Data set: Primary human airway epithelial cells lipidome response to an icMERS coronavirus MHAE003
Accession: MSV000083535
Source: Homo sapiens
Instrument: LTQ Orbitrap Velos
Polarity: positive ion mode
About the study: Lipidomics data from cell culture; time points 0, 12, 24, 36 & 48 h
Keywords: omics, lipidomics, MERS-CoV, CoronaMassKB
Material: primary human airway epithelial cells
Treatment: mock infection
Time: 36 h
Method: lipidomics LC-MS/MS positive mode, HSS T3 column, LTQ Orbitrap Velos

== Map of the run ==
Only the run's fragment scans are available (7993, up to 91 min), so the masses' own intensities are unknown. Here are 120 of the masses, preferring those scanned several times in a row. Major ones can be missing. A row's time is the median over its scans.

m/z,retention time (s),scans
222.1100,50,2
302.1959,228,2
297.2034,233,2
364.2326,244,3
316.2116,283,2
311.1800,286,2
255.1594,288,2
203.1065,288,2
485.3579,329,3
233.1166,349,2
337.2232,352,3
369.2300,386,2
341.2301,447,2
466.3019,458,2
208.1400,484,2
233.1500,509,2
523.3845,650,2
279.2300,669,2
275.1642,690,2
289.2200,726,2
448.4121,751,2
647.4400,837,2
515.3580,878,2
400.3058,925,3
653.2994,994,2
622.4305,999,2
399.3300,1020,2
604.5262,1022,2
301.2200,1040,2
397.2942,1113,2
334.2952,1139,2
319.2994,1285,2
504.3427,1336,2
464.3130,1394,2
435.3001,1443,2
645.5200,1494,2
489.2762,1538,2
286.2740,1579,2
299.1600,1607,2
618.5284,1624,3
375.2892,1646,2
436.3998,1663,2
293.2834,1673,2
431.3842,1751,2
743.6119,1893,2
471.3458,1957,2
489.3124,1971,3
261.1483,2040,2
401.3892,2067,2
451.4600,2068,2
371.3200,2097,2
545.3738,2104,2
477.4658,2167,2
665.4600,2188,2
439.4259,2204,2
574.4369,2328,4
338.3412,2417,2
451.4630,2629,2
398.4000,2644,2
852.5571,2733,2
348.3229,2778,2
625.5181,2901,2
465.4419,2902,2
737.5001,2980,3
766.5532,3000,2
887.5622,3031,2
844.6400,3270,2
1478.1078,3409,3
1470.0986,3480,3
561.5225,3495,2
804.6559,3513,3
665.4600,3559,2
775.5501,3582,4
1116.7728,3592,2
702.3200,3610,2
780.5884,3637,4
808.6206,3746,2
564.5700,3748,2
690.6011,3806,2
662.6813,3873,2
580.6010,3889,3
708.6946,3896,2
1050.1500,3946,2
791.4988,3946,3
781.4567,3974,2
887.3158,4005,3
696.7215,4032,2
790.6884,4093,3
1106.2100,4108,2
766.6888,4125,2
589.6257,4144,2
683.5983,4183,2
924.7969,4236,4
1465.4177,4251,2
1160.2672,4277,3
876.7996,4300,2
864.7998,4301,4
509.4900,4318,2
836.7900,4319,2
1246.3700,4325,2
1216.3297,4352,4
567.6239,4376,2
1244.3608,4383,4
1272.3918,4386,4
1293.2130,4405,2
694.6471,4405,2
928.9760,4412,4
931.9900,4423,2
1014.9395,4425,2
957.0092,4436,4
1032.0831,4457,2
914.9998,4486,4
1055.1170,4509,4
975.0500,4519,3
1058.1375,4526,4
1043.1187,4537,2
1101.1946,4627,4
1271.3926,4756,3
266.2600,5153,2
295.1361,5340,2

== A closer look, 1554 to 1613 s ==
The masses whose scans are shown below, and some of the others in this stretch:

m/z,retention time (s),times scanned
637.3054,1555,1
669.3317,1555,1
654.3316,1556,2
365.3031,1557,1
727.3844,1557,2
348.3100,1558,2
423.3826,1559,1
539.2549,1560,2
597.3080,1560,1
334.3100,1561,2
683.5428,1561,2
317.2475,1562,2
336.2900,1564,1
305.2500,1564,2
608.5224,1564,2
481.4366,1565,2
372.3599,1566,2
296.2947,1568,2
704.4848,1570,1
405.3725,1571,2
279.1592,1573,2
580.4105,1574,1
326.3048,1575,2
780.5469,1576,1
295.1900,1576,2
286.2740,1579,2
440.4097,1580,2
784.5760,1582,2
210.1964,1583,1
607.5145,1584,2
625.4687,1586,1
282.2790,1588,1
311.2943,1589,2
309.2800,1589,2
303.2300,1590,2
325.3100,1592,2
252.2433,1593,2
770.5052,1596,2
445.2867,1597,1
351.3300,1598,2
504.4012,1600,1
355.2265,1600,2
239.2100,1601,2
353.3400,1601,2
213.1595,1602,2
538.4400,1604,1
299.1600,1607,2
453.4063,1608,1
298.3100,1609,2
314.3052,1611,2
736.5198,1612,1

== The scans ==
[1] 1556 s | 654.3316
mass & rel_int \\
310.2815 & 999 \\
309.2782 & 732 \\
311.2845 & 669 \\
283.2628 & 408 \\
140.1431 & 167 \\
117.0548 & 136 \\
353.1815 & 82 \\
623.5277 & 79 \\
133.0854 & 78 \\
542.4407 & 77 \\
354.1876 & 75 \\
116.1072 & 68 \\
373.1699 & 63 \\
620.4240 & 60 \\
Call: Ion formula probably C33H54NO8P2+. This ion alone may not settle the call.
Annotated peaks: m/z 373.1699 C18H31O4P2+ | m/z 309.2782 C20H37O2+ | m/z 283.2628 C18H35O2+ | m/z 117.0548 C5H9O3+

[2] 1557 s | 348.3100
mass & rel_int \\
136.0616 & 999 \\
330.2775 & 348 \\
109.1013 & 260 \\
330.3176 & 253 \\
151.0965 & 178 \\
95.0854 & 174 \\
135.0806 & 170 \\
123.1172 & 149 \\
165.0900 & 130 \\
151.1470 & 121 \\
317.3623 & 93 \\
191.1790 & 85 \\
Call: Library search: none. Ranked ion formulas (unconfirmed): C19H42NO4+, score 0.82. Assuming C19H42NO4+: fragment formulas: 191.1790 C14H23+, 151.1470 C11H19+, 151.0965 C6H15O4+, 135.0806 C9H11O+, 123.1172 C9H15+, 109.1013 C8H13+, 95.0854 C7H11+.

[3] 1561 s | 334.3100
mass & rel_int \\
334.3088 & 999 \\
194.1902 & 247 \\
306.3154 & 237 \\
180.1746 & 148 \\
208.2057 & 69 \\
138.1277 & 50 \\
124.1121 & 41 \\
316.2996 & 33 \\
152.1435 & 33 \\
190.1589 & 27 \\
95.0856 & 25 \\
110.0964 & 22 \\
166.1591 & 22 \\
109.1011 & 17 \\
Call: The ion is C22H40NO+.
Annotated peaks: m/z 334.3088 C22H40NO+ (precursor) | m/z 316.2996 C22H38N+ (loss of H2O) | m/z 306.3154 C21H40N+ (loss of CO) | m/z 208.2057 C14H26N+ (loss of C8H14O) | m/z 194.1902 C13H24N+ (loss of C9H16O) | m/z 190.1589 C13H20N+ (loss of C9H20O) | m/z 180.1746 C12H22N+ (loss of C10H18O) | m/z 166.1591 C11H20N+ (loss of C11H20O) | m/z 152.1435 C10H18N+ (loss of C12H22O) | m/z 138.1277 C9H16N+ (loss of C13H24O) | m/z 124.1121 C8H14N+ | m/z 110.0964 C7H12N+ | m/z 109.1011 C8H13+ | m/z 95.0856 C7H11+

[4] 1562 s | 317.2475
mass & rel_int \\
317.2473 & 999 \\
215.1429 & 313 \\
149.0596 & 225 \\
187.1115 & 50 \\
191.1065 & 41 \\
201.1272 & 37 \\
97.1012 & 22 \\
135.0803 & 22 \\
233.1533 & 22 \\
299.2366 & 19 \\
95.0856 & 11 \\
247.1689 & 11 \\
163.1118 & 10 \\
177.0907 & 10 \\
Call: Likely formula C21H32O2 ([M+H]+, ion C21H33O2+).
Annotated peaks: m/z 317.2473 C21H33O2+ (precursor) | m/z 299.2366 C21H31O+ (loss of H2O) | m/z 233.1533 C15H21O2+ (loss of C6H12) | m/z 215.1429 C15H19O+ (loss of C6H14O) | m/z 201.1272 C14H17O+ (loss of C7H16O) | m/z 191.1065 C12H15O2+ (loss of C9H18) | m/z 187.1115 C13H15O+ (loss of C8H18O) | m/z 149.0596 C9H9O2+ (loss of C12H24) | m/z 135.0803 C9H11O+ (loss of C12H22O) | m/z 97.1012 C7H13+

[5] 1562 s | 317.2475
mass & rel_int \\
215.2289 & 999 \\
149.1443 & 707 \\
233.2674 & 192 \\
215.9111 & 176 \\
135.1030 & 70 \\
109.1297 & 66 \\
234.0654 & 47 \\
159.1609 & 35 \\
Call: The ion is C21H33O2+. This scan alone may not settle the call. Some main peaks are unassigned, so the spectrum may be mixed.

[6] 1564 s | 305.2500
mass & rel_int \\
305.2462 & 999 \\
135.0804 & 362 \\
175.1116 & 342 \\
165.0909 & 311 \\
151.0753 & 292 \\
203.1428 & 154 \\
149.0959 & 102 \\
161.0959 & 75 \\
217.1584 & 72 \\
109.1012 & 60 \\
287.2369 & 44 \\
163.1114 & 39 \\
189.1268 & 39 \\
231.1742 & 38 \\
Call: Ion formula probably C20H33O2+.
Annotated peaks: m/z 305.2462 C20H33O2+ (precursor) | m/z 287.2369 C20H31O+ (loss of H2O) | m/z 231.1742 C16H23O+ (loss of C4H10O) | m/z 217.1584 C15H21O+ (loss of C5H12O) | m/z 203.1428 C14H19O+ (loss of C6H14O) | m/z 189.1268 C13H17O+ (loss of C7H16O) | m/z 175.1116 C12H15O+ (loss of C8H18O) | m/z 165.0909 C10H13O2+ (loss of C10H20) | m/z 163.1114 C11H15O+ (loss of C9H18O) | m/z 161.0959 C11H13O+ (loss of C9H20O) | m/z 151.0753 C9H11O2+ (loss of C11H22) | m/z 149.0959 C10H13O+ (loss of C10H20O) | m/z 135.0804 C9H11O+ (loss of C11H22O) | m/z 109.1012 C8H13+ (loss of C12H20O2)

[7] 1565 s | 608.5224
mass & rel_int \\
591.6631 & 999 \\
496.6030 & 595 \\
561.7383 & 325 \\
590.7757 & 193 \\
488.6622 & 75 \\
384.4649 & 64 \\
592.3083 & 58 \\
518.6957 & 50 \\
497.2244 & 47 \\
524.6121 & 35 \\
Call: Likely inorganic or metal-containing ion. This scan alone may not settle the call.

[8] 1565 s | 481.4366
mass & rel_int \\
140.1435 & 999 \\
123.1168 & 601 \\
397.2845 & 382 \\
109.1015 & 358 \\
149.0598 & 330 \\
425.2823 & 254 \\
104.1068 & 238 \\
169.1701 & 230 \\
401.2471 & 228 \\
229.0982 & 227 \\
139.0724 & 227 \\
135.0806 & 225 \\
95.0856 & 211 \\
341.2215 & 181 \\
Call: Ion formula probably C29H57N2O3+. This ion alone may not settle the call.
Annotated peaks: m/z 169.1701 C10H21N2+ | m/z 149.0598 C9H9O2+ | m/z 140.1435 C9H18N+ | m/z 135.0806 C9H11O+ | m/z 123.1168 C9H15+ | m/z 109.1015 C8H13+ | m/z 104.1068 C5H14NO+ | m/z 95.0856 C7H11+

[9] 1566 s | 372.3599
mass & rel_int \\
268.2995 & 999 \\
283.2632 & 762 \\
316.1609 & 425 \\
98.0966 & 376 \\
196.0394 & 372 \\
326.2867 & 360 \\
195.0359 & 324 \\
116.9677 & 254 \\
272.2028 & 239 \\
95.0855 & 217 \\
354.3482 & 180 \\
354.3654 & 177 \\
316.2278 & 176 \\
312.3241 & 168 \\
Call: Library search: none. No formula scored well. Mass differences fit H2O to 354.3482. Fragments with one fitting formula: 98.0966 C6H12N+, 95.0855 C7H11+.

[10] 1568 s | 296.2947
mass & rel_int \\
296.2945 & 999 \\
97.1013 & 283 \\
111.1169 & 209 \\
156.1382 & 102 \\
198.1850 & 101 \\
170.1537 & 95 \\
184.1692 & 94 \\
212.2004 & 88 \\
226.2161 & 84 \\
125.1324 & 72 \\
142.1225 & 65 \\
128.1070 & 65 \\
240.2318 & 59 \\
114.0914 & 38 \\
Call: Likely formula C19H37NO ([M+H]+, ion C19H38NO+).
Annotated peaks: m/z 296.2945 C19H38NO+ (precursor) | m/z 240.2318 C15H30NO+ (loss of C4H8) | m/z 226.2161 C14H28NO+ (loss of C5H10) | m/z 212.2004 C13H26NO+ (loss of C6H12) | m/z 198.1850 C12H24NO+ (loss of C7H14) | m/z 184.1692 C11H22NO+ (loss of C8H16) | m/z 170.1537 C10H20NO+ (loss of C9H18) | m/z 156.1382 C9H18NO+ (loss of C10H20) | m/z 142.1225 C8H16NO+ (loss of C11H22) | m/z 128.1070 C7H14NO+ (loss of C12H24) | m/z 125.1324 C9H17+ (loss of C10H21NO) | m/z 114.0914 C6H12NO+ (loss of C13H26) | m/z 111.1169 C8H15+ (loss of C11H23NO) | m/z 97.1013 C7H13+ (loss of C12H25NO)

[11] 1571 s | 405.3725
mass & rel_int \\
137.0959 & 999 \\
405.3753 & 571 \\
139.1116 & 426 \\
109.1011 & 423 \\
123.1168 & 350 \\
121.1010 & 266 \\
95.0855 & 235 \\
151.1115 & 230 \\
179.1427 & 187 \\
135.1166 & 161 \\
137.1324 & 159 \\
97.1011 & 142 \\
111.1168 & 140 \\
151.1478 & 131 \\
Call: Ion formula probably C27H49O2+.
Annotated peaks: m/z 405.3753 C27H49O2+ (precursor) | m/z 179.1427 C12H19O+ | m/z 151.1478 C11H19+ | m/z 151.1115 C10H15O+ | m/z 139.1116 C9H15O+ | m/z 137.1324 C10H17+ | m/z 137.0959 C9H13O+ | m/z 135.1166 C10H15+ | m/z 123.1168 C9H15+ | m/z 121.1010 C9H13+ | m/z 111.1168 C8H15+ | m/z 109.1011 C8H13+ | m/z 97.1011 C7H13+ | m/z 95.0855 C7H11+

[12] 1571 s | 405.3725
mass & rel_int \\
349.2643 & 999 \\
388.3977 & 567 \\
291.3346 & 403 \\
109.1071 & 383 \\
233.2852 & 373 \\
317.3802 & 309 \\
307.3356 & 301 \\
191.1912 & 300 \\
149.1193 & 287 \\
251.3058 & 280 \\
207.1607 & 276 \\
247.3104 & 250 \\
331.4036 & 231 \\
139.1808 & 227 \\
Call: Ion formula probably C27H49O2+. This scan alone may not settle the call. Some main peaks are unassigned, so the spectrum may be mixed.

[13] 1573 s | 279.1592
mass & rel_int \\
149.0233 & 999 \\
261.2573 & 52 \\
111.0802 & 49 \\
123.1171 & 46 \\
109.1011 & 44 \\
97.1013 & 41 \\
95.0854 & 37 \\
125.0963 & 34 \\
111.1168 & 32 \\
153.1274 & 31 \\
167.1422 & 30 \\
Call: Likely formula C16H22O4 ([M+H]+, ion C16H23O4+).
Annotated peaks: m/z 149.0233 C8H5O3+ (loss of C8H18O) | m/z 123.1171 C9H15+ (loss of C7H8O4) | m/z 111.0802 C7H11O+ (loss of C9H12O3) | m/z 109.1011 C8H13+ (loss of C8H10O4) | m/z 97.1013 C7H13+ (loss of C9H10O4)
Chance of each structure for C16H22O4 [M+H]+: 0.17 Diisobutyl phthalate, CC(C)COC(=O)c1ccccc1C(=O)OCC(C)C | 0.12 Dibutyl phthalate, CCCCOC(=O)c1ccccc1C(=O)OCCCC | 0.08 Octyl hydrogen phthalate, CCCCCCCCOC(=O)c1ccccc1C(=O)O | 0.04 MEHP, CCCCC(CC)COC(=O)c1ccccc1C(=O)O | 0.59 none of these

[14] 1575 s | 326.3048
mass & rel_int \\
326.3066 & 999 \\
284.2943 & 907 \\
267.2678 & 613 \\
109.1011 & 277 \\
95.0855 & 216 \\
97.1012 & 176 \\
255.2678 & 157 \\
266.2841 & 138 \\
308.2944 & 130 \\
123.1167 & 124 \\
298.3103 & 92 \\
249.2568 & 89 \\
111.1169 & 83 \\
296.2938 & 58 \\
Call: Likely formula C20H39NO2 ([M+H]+, ion C20H40NO2+).
Annotated peaks: m/z 326.3066 C20H40NO2+ (precursor) | m/z 308.2944 C20H38NO+ (loss of H2O) | m/z 298.3103 C19H40NO+ (loss of CO) | m/z 296.2938 C19H38NO+ (loss of CH2O) | m/z 284.2943 C18H38NO+ (loss of C2H2O) | m/z 267.2678 C18H35O+ (loss of C2H5NO) | m/z 266.2841 C18H36N+ (loss of C2H4O2) | m/z 255.2678 C17H35O+ (loss of C3H5NO) | m/z 249.2568 C18H33+ (loss of C2H7NO2) | m/z 123.1167 C9H15+ | m/z 111.1169 C8H15+ | m/z 109.1011 C8H13+ | m/z 97.1012 C7H13+ | m/z 95.0855 C7H11+
Chance of each structure for C20H39NO2 [M+H]+: 0.36 N-(2-oxoethyl)octadecanamide, CCCCCCCCCCCCCCCCCC(=O)NCC=O | 0.64 none of these

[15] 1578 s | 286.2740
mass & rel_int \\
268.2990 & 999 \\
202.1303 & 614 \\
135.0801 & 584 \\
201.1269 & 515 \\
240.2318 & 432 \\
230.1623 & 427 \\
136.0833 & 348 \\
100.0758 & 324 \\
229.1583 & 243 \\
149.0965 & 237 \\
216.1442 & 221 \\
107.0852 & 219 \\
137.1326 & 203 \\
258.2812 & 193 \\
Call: The ion is C17H36NO2+. This scan alone may not settle the call.

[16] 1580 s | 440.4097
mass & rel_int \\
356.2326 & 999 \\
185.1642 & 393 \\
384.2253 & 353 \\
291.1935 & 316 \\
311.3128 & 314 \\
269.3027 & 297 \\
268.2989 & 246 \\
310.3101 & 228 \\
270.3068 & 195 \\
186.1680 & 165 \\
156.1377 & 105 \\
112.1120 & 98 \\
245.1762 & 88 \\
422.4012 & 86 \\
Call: Ion formula probably C27H54NO3+.

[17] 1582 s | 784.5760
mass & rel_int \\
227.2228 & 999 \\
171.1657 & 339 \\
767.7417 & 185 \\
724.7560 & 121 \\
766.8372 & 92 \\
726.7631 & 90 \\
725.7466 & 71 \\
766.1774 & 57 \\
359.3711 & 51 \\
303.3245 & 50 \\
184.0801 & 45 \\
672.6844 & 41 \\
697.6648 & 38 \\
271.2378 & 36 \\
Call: The ion is C40H82NO13+. Class: Glycerolipids. This scan alone may not settle the call.
Annotated peaks: m/z 184.0801 C5H14NO6+

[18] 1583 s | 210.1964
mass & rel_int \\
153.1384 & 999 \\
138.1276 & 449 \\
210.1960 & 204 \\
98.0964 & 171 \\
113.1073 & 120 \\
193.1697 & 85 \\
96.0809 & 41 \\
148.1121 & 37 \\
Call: Likely formula C12H23N3 ([M+H]+, ion C12H24N3+).
Annotated peaks: m/z 210.1960 C12H24N3+ (precursor) | m/z 193.1697 C12H21N2+ (loss of NH3) | m/z 153.1384 C9H17N2+ (loss of C3H7N) | m/z 138.1276 C9H16N+ (loss of C3H8N2) | m/z 113.1073 C6H13N2+ (loss of C6H11N) | m/z 98.0964 C6H12N+ (loss of C6H12N2) | m/z 96.0809 C6H10N+ (loss of C6H14N2)

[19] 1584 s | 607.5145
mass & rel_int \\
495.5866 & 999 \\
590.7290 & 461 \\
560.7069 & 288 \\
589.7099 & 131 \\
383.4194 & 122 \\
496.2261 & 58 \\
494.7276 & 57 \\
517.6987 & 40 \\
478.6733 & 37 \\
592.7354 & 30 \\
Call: Likely inorganic or metal-containing ion.

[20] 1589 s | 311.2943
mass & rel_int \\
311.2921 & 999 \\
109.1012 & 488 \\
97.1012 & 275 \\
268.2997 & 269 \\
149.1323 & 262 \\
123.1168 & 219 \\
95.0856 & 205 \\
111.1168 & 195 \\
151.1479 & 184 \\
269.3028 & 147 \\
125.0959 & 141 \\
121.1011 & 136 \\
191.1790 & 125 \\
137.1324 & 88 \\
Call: The ion is C20H39O2+.
Annotated peaks: m/z 311.2921 C20H39O2+ (precursor) | m/z 151.1479 C11H19+ (loss of C9H20O2) | m/z 149.1323 C11H17+ | m/z 137.1324 C10H17+ (loss of C10H22O2) | m/z 125.0959 C8H13O+ (loss of C12H26O) | m/z 123.1168 C9H15+ (loss of C11H24O2) | m/z 121.1011 C9H13+ | m/z 111.1168 C8H15+ | m/z 109.1012 C8H13+ | m/z 97.1012 C7H13+ | m/z 95.0856 C7H11+

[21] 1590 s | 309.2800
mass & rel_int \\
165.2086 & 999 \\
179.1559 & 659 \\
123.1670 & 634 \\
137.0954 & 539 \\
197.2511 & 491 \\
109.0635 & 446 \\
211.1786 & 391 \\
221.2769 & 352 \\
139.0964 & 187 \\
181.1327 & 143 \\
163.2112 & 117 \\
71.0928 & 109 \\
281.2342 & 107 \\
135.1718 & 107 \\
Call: The ion is C20H37O2+. This scan alone may not settle the call. Some main peaks are unassigned, so the spectrum may be mixed.

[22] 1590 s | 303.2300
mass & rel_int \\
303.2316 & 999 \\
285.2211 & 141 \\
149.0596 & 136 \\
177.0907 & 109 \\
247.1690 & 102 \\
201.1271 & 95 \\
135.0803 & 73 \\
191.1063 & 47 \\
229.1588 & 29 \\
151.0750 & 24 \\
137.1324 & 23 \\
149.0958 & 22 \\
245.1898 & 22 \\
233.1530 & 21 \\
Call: The ion is C20H31O2+.
Annotated peaks: m/z 303.2316 C20H31O2+ (precursor) | m/z 285.2211 C20H29O+ (loss of H2O) | m/z 247.1690 C16H23O2+ (loss of C4H8) | m/z 245.1898 C17H25O+ (loss of C3H6O) | m/z 233.1530 C15H21O2+ (loss of C5H10) | m/z 229.1588 C16H21O+ (loss of C4H10O) | m/z 201.1271 C14H17O+ (loss of C6H14O) | m/z 191.1063 C12H15O2+ (loss of C8H16) | m/z 177.0907 C11H13O2+ (loss of C9H18) | m/z 151.0750 C9H11O2+ (loss of C11H20) | m/z 149.0958 C10H13O+ (loss of C10H18O) | m/z 149.0596 C9H9O2+ (loss of C11H22) | m/z 137.1324 C10H17+ (loss of C10H14O2) | m/z 135.0803 C9H11O+ (loss of C11H20O)

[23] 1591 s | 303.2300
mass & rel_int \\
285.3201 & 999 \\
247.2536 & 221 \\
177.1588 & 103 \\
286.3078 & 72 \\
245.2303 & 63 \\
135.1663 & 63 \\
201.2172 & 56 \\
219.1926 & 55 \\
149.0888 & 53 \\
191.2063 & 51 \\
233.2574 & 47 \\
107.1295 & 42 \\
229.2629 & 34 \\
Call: The ion is C20H31O2+. This scan alone may not settle the call. Some main peaks are unassigned, so the spectrum may be mixed.

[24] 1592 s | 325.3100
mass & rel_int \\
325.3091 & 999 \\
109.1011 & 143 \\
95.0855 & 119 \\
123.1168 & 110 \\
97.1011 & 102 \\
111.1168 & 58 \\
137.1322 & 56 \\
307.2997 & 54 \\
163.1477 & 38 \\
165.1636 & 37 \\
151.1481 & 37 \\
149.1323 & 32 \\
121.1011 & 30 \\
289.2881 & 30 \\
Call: Likely formula C21H40O2 ([M+H]+, ion C21H41O2+).
Annotated peaks: m/z 325.3091 C21H41O2+ (precursor) | m/z 307.2997 C21H39O+ (loss of H2O) | m/z 289.2881 C21H37+ (loss of 2 H2O) | m/z 165.1636 C12H21+ (loss of C9H20O2) | m/z 163.1477 C12H19+ | m/z 151.1481 C11H19+ (loss of C10H22O2) | m/z 149.1323 C11H17+ | m/z 137.1322 C10H17+ (loss of C11H24O2) | m/z 123.1168 C9H15+ | m/z 121.1011 C9H13+ | m/z 111.1168 C8H15+ | m/z 109.1011 C8H13+ | m/z 97.1011 C7H13+ | m/z 95.0855 C7H11+

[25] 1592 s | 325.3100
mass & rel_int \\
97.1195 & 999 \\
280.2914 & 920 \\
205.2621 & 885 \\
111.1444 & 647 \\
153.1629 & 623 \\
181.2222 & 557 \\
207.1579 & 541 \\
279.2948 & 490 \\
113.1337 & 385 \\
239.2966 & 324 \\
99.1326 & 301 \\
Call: The ion is C21H41O2+. This scan alone may not settle the call.

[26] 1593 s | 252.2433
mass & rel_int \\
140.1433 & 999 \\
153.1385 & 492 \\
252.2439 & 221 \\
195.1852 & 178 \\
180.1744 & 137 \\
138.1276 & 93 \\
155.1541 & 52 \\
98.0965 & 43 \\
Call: Likely formula C15H29N3 ([M+H]+, ion C15H30N3+).
Annotated peaks: m/z 252.2439 C15H30N3+ (precursor) | m/z 195.1852 C12H23N2+ (loss of C3H7N) | m/z 180.1744 C12H22N+ (loss of C3H8N2) | m/z 155.1541 C9H19N2+ (loss of C6H11N) | m/z 153.1385 C9H17N2+ (loss of C6H13N) | m/z 140.1433 C9H18N+ (loss of C6H12N2) | m/z 138.1276 C9H16N+ (loss of C6H14N2) | m/z 98.0965 C6H12N+ (loss of C9H18N2)

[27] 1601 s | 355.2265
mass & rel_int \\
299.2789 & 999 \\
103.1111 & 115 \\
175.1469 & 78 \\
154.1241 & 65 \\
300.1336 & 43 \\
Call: Ion formula probably C23H31O3+. This scan alone may not settle the call. Some main peaks are unassigned, so the spectrum may be mixed.

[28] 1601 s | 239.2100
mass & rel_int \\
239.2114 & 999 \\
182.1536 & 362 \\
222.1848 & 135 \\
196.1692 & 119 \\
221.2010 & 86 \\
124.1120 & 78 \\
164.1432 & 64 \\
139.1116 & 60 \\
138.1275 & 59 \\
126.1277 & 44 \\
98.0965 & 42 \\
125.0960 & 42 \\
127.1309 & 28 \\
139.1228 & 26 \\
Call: The ion is C14H27N2O+.
Annotated peaks: m/z 239.2114 C14H27N2O+ (precursor) | m/z 222.1848 C14H24NO+ (loss of NH3) | m/z 221.2010 C14H25N2+ (loss of H2O) | m/z 196.1692 C12H22NO+ (loss of C2H5N) | m/z 182.1536 C11H20NO+ (loss of C3H7N) | m/z 164.1432 C11H18N+ (loss of C3H9NO) | m/z 139.1228 C8H15N2+ (loss of C6H12O) | m/z 139.1116 C9H15O+ (loss of C5H12N2) | m/z 138.1275 C9H16N+ (loss of C5H11NO) | m/z 126.1277 C8H16N+ (loss of C6H11NO) | m/z 125.0960 C8H13O+ (loss of C6H14N2) | m/z 124.1120 C8H14N+ (loss of C6H13NO) | m/z 98.0965 C6H12N+ (loss of C8H15NO)

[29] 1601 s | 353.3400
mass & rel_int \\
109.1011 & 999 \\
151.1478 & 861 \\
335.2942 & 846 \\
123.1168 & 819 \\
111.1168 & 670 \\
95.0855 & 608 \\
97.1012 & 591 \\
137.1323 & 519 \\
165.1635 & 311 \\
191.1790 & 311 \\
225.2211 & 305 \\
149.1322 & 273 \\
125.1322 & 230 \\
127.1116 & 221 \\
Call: Likely formula C23H44O2 ([M+H]+, ion C23H45O2+).
Annotated peaks: m/z 225.2211 C15H29O+ (loss of C8H16O) | m/z 191.1790 C14H23+ | m/z 165.1635 C12H21+ (loss of C11H24O2) | m/z 151.1478 C11H19+ | m/z 149.1322 C11H17+ | m/z 137.1323 C10H17+ | m/z 127.1116 C8H15O+ | m/z 125.1322 C9H17+ | m/z 123.1168 C9H15+ | m/z 111.1168 C8H15+ | m/z 109.1011 C8H13+ | m/z 97.1012 C7H13+ | m/z 95.0855 C7H11+

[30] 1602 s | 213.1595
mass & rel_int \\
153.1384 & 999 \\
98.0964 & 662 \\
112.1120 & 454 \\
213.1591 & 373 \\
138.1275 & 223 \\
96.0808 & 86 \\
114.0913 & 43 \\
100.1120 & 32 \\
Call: Likely formula C11H20N2O2 ([M+H]+, ion C11H21N2O2+).
Annotated peaks: m/z 213.1591 C11H21N2O2+ (precursor) | m/z 153.1384 C9H17N2+ (loss of C2H4O2) | m/z 138.1275 C9H16N+ (loss of C2H5NO2) | m/z 114.0913 C6H12NO+ (loss of C5H9NO) | m/z 112.1120 C7H14N+ (loss of C4H7NO2) | m/z 98.0964 C6H12N+ (loss of C5H9NO2) | m/z 96.0808 C6H10N+ (loss of C5H11NO2)

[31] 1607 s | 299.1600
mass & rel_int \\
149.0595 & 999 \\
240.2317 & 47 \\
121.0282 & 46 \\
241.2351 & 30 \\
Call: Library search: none. Ranked ion formulas (unconfirmed): C14H23N2O5+, score 0.30.

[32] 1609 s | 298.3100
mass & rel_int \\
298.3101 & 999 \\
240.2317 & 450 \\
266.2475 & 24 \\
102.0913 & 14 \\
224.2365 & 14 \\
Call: The ion is C19H40NO+.
Annotated peaks: m/z 298.3101 C19H40NO+ (precursor) | m/z 240.2317 C15H30NO+ (loss of C4H10)

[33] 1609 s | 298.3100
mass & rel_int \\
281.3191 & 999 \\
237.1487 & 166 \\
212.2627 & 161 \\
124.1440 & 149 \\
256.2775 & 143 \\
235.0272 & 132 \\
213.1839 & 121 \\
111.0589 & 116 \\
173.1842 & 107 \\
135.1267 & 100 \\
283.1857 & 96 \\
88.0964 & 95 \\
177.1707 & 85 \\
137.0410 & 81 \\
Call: Ion formula probably C19H40NO+. Some main peaks are unassigned, so the spectrum may be mixed.

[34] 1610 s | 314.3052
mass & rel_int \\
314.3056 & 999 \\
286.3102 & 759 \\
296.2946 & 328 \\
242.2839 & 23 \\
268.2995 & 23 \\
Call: Likely formula C19H39NO2 ([M+H]+, ion C19H40NO2+).
Annotated peaks: m/z 314.3056 C19H40NO2+ (precursor) | m/z 296.2946 C19H38NO+ (loss of H2O) | m/z 286.3102 C18H40NO+ (loss of CO)

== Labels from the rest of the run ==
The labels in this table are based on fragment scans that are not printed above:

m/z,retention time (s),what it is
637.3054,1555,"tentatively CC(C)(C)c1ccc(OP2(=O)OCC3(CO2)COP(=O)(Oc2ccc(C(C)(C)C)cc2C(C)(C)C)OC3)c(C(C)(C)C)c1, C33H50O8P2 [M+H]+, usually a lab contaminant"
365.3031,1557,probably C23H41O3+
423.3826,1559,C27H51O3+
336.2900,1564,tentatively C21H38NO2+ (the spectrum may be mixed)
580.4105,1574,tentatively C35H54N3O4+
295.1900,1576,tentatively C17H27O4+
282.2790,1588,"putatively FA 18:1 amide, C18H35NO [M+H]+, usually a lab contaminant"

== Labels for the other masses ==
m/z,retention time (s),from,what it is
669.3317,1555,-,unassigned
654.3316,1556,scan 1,tentatively C33H54NO8P2+
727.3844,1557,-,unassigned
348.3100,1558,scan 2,unassigned
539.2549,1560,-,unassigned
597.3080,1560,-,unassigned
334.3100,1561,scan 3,C22H40NO+
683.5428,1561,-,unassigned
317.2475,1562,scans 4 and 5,probably C21H32O2 [M+H]+
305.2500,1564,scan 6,tentatively C20H33O2+
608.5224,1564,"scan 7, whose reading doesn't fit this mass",unassigned
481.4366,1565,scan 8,tentatively C29H57N2O3+
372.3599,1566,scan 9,unassigned
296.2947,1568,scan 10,probably C19H37NO [M+H]+
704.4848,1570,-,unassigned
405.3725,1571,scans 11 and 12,tentatively C27H49O2+
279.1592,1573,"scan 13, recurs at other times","probably C16H22O4 [M+H]+ (perhaps background, or a peak's tail)"
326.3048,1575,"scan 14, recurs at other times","probably C20H39NO2 [M+H]+ (perhaps background, or a peak's tail)"
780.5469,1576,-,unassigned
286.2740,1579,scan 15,probably C17H36NO2+
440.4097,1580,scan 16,tentatively C27H54NO3+
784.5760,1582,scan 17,probably C40H82NO13+
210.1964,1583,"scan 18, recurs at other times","probably C12H23N3 [M+H]+ (perhaps background, or a peak's tail)"
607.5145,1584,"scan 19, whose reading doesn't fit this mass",unassigned
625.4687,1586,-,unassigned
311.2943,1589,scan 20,C20H39O2+
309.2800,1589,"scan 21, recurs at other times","probably C20H37O2+ (the spectrum may be mixed) (perhaps background, or a peak's tail)"
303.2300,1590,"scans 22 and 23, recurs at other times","C20H31O2+ (perhaps background, or a peak's tail)"
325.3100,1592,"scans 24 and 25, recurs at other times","probably C21H40O2 [M+H]+ (perhaps background, or a peak's tail)"
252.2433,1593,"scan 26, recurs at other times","probably C15H29N3 [M+H]+ (perhaps background, or a peak's tail)"
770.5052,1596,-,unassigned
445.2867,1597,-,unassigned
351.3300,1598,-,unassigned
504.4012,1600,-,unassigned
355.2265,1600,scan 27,tentatively C23H31O3+ (the spectrum may be mixed)
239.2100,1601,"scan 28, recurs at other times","C14H27N2O+ (perhaps background, or a peak's tail)"
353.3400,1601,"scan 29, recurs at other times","probably C23H44O2 [M+H]+ (perhaps background, or a peak's tail)"
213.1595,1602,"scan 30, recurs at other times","probably C11H20N2O2 [M+H]+ (perhaps background, or a peak's tail)"
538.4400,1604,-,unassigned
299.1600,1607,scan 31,unassigned
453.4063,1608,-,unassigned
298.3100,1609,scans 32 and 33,C19H40NO+
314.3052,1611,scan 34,probably C19H39NO2 [M+H]+
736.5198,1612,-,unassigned